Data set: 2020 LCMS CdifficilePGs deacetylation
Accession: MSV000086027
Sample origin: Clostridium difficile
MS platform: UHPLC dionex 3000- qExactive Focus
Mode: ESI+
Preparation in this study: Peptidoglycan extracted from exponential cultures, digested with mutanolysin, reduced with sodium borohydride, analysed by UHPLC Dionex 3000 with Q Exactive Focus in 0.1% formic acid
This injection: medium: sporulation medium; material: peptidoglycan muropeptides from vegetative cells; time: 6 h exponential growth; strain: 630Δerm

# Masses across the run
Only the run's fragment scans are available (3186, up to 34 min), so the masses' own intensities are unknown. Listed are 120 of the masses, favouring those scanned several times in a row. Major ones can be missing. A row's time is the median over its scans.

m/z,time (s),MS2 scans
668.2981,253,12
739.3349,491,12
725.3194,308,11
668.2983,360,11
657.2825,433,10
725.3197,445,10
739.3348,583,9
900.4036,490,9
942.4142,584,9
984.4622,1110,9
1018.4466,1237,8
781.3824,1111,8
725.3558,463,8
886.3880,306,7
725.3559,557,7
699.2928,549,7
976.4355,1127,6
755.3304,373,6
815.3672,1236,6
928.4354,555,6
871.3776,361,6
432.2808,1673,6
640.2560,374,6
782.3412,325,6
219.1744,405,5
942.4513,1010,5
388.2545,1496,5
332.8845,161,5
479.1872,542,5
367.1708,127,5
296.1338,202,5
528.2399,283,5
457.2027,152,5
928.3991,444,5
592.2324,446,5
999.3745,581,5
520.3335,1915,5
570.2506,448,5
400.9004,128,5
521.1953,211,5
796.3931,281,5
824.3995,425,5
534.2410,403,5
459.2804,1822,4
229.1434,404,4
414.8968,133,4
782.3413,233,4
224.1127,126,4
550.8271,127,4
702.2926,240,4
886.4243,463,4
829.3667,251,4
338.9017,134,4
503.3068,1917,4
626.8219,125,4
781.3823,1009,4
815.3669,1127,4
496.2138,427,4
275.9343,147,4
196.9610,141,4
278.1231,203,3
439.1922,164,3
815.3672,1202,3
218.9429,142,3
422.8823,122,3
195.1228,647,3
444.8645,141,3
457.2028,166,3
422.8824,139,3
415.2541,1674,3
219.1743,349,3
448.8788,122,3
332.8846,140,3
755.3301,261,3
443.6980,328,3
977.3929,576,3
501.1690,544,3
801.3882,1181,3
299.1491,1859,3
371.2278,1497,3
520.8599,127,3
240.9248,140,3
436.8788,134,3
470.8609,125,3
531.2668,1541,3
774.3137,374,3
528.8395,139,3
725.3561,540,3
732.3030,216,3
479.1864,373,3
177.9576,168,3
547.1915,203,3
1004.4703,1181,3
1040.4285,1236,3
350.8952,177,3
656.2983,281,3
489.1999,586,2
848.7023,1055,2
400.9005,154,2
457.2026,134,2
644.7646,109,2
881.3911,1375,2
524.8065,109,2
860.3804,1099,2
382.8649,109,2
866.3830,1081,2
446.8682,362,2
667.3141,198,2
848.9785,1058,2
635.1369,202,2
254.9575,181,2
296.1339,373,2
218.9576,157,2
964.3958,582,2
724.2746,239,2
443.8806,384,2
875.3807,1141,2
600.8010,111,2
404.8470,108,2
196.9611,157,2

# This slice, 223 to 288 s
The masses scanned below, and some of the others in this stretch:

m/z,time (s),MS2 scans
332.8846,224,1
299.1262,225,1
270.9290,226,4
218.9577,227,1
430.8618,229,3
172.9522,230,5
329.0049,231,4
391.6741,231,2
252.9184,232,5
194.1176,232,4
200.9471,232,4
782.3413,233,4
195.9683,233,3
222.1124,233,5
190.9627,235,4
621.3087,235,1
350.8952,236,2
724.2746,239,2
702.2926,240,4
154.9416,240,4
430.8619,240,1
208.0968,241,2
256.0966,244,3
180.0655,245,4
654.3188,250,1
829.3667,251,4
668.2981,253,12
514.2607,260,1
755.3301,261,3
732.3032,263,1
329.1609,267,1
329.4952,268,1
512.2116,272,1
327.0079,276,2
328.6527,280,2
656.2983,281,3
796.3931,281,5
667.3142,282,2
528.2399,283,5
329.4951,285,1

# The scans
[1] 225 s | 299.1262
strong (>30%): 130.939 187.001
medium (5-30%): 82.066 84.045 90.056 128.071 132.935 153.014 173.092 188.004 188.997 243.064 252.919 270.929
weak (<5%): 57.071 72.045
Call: By mass alone: 128.071 C6H10NO2+, 90.056 C3H8NO2+, 84.045 C4H6NO+, 82.066 C5H8N+. No formula scored well. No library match.

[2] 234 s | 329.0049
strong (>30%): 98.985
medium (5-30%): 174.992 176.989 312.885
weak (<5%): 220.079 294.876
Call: [M+K]+ of C10H14N2O4S2; a weak lead is sultiame, NS(=O)(=O)c1ccc(N2CCCCS2(=O)=O)cc1 or something close to it. Estimated probability 0.65. Likely class: Benzene and substituted derivatives.
Peak formulas, by exact mass: 98.985 C2H4KO2+; 176.989 C6H6KN2S+
Ranked candidates for C10H14N2O4S2 [M+K]+: sultiame, NS(=O)(=O)c1ccc(N2CCCCS2(=O)=O)cc1 (0.41); not listed (0.59)

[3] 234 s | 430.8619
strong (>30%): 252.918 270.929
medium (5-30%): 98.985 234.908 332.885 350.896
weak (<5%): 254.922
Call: Likely inorganic or metal-containing ion. Estimated probability 0.80.

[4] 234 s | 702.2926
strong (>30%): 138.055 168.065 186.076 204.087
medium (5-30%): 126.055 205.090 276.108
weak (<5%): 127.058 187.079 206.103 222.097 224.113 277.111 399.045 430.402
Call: By mass alone: 138.055 C7H8NO2+, 126.055 C6H8NO2+. No formula scored well. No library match.

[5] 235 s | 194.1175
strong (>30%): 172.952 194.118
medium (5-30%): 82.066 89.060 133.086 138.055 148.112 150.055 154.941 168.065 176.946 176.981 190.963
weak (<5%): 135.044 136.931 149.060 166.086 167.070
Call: C11H16NO2+; most likely C11H15NO2 as [M+H]+. No structure assigned.

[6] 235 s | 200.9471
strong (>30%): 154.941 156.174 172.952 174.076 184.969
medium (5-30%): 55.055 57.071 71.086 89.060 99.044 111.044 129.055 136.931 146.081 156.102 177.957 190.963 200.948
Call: Mass differences fit CO to 172.952, CH2O2 to 154.941, CH2O2 + H2O to 136.931. No formula scored well. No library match.

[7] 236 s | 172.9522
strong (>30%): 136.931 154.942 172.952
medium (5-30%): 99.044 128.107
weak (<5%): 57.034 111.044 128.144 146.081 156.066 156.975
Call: Mass differences fit H2O to 154.942, 2 H2O to 136.931. No formula scored well. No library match.

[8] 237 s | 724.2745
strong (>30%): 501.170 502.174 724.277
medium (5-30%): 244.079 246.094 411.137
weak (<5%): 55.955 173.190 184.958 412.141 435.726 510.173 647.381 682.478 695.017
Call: Formula candidates: C34H43N3NaO13+ 0.24. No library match.

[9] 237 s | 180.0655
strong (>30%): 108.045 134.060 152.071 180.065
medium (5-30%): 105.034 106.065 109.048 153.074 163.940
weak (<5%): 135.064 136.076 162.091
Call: C9H10NO3+; most likely C9H9NO3 as [M+H]+. No structure assigned. Estimated probability 0.90.
Peak formulas, by exact mass: 105.034 C7H5O+ (C2H5NO2 lost); 106.065 C7H8N+ (C2H2O3 lost); 108.045 C6H6NO+ (C3H4O2 lost); 134.060 C8H8NO+ (CH2O2 lost); 152.071 C8H10NO2+ (CO lost); 180.065 C9H10NO3+ (precursor)

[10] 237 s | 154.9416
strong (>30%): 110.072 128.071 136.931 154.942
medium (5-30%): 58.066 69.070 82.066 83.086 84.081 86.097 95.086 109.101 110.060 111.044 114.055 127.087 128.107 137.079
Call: Mass differences fit H2O to 136.931. No formula scored well. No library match.

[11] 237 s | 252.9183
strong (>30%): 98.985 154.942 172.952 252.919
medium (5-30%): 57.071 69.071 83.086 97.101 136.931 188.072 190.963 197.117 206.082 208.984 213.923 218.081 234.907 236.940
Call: Mass differences fit H2O to 234.907. No formula scored well. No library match.

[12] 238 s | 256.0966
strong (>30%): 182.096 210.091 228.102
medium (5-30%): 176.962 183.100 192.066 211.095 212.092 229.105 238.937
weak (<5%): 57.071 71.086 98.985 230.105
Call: Best ion formula, uncertain: C15H14NO3+. Estimated probability 0.77.
Peak formulas, by exact mass: 182.096 C13H12N+ (C2H2O3 lost); 192.066 C10H10NO3+ (C5H4 lost); 210.091 C14H12NO+ (CH2O2 lost); 228.102 C14H14NO2+ (CO lost)

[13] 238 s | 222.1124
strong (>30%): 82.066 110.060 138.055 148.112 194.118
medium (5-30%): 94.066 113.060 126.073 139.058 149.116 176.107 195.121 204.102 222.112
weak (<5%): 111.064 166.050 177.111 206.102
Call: C12H16NO3+; most likely C12H15NO3 as [M+H]+. No structure assigned. Estimated probability 0.82.
Peak formulas, by exact mass: 82.066 C5H8N+; 94.066 C6H8N+; 110.060 C6H8NO+; 113.060 C6H9O2+; 138.055 C7H8NO2+ (C5H8O lost); 148.112 C10H14N+ (C2H2O3 lost); 166.050 C8H8NO3+ (C4H8 lost); 176.107 C11H14NO+ (CH2O2 lost); 194.118 C11H16NO2+ (CO lost); 204.102 C12H14NO2+ (H2O lost); 222.112 C12H16NO3+ (precursor)

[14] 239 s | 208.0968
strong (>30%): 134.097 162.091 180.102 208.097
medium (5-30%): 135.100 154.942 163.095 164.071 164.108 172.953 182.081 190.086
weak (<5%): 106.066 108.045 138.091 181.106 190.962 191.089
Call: C11H14NO3+; most likely C11H13NO3 as [M+H]+. No structure assigned. Estimated probability 0.77.
Peak formulas, by exact mass: 134.097 C9H12N+ (C2H2O3 lost); 162.091 C10H12NO+ (CH2O2 lost); 164.071 C9H10NO2+ (C2H4O lost); 164.108 C10H14NO+ (CO2 lost); 180.102 C10H14NO2+ (CO lost); 182.081 C9H12NO3+ (C2H2 lost); 190.086 C11H12NO2+ (H2O lost); 208.097 C11H14NO3+ (precursor)

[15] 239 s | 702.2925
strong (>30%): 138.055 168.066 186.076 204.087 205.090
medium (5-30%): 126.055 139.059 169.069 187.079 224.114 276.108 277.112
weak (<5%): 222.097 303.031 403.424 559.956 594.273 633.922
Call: By mass alone: 138.055 C7H8NO2+, 126.055 C6H8NO2+. No formula scored well. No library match.

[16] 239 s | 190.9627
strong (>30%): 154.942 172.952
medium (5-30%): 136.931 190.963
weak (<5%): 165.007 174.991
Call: Likely inorganic or metal-containing ion. Estimated probability 0.80.

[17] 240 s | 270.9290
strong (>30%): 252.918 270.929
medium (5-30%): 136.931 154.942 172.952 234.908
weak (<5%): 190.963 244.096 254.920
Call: Likely inorganic or metal-containing ion. Estimated probability 0.80.

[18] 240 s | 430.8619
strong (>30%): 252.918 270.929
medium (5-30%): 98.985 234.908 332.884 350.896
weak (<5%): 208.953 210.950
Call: Likely inorganic or metal-containing ion. Estimated probability 0.80.

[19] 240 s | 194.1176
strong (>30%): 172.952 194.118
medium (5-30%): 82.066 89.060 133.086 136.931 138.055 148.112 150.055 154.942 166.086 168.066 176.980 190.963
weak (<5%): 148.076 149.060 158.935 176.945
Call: C11H16NO2+; most likely C11H15NO2 as [M+H]+. No structure assigned.

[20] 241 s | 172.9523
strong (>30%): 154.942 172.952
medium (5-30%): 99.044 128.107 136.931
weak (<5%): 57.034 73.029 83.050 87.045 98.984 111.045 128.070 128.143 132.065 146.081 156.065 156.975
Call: Mass differences fit H2O to 154.942, 2 H2O to 136.931. No formula scored well. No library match.

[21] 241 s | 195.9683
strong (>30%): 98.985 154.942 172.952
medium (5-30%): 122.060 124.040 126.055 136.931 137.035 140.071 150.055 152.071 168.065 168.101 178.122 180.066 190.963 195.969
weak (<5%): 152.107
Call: No formula scored well. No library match.

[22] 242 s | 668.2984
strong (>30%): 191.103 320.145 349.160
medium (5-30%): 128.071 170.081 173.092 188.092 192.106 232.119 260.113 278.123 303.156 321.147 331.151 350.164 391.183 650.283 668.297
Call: Mass differences fit H2O to 650.283. By mass alone: 173.092 C7H13N2O3+, 128.071 C6H10NO2+. Formula candidates: C36H43N3NaO8+ 0.21. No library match.

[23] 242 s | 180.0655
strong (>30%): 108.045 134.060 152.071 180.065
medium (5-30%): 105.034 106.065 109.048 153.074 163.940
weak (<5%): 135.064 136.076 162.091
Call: C9H10NO3+; most likely C9H9NO3 as [M+H]+. No structure assigned. Estimated probability 0.90.
Peak formulas, by exact mass: 105.034 C7H5O+ (C2H5NO2 lost); 106.065 C7H8N+ (C2H2O3 lost); 108.045 C6H6NO+ (C3H4O2 lost); 134.060 C8H8NO+ (CH2O2 lost); 152.071 C8H10NO2+ (CO lost); 180.065 C9H10NO3+ (precursor)

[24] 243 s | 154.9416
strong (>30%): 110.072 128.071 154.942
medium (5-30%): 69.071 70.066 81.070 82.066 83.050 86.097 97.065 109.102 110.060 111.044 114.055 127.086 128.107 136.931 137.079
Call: Mass differences fit H2O to 136.931. No formula scored well. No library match.

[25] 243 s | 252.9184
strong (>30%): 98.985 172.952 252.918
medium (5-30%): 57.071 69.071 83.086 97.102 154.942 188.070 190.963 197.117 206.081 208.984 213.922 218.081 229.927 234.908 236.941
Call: Mass differences fit H2O to 234.908. No formula scored well. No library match.

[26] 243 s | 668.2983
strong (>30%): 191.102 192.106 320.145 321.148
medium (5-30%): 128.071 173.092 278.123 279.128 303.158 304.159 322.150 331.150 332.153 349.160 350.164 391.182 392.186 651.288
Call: By mass alone: 173.092 C7H13N2O3+, 128.071 C6H10NO2+. No formula scored well. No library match.

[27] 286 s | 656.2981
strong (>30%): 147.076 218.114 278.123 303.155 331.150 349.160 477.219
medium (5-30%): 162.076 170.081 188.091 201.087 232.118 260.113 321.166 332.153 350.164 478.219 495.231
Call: By mass alone: 147.076 C5H11N2O3+. No formula scored well. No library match.

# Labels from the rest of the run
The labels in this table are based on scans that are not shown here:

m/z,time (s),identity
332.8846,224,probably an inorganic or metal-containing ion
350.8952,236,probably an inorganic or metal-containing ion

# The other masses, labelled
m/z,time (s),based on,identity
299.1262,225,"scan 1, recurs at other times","unknown (perhaps background, or a peak's tail)"
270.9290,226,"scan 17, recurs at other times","probably an inorganic or metal-containing ion (perhaps background, or a peak's tail)"
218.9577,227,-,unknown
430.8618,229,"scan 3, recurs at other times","probably an inorganic or metal-containing ion (perhaps background, or a peak's tail)"
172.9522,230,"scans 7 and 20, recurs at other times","unknown (perhaps background, or a peak's tail)"
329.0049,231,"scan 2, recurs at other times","tentatively sultiame or an isomer, C10H14N2O4S2 [M+K]+ (perhaps background, or a peak's tail)"
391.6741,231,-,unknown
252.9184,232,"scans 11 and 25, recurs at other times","unknown (perhaps background, or a peak's tail)"
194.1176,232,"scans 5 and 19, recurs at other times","probably C11H15NO2 [M+H]+ (perhaps background, or a peak's tail)"
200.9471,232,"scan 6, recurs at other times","unknown (perhaps background, or a peak's tail)"
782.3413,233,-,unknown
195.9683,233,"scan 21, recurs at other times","unknown (perhaps background, or a peak's tail)"
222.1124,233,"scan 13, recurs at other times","probably C12H15NO3 [M+H]+ (perhaps background, or a peak's tail)"
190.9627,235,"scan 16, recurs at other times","probably an inorganic or metal-containing ion (perhaps background, or a peak's tail)"
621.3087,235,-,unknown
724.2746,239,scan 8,unknown
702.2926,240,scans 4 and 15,unknown
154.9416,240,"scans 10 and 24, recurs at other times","unknown (perhaps background, or a peak's tail)"
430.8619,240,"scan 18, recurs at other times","probably an inorganic or metal-containing ion (perhaps background, or a peak's tail)"
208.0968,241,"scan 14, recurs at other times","probably C11H13NO3 [M+H]+ (perhaps background, or a peak's tail)"
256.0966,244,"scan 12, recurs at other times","tentatively C15H14NO3+ (perhaps background, or a peak's tail)"
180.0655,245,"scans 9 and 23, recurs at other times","probably C9H9NO3 [M+H]+ (perhaps background, or a peak's tail)"
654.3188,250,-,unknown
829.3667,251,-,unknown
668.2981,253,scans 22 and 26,unknown
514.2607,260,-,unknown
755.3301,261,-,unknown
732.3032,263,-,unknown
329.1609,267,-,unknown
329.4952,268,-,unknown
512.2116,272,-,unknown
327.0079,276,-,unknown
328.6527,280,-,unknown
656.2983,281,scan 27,unknown
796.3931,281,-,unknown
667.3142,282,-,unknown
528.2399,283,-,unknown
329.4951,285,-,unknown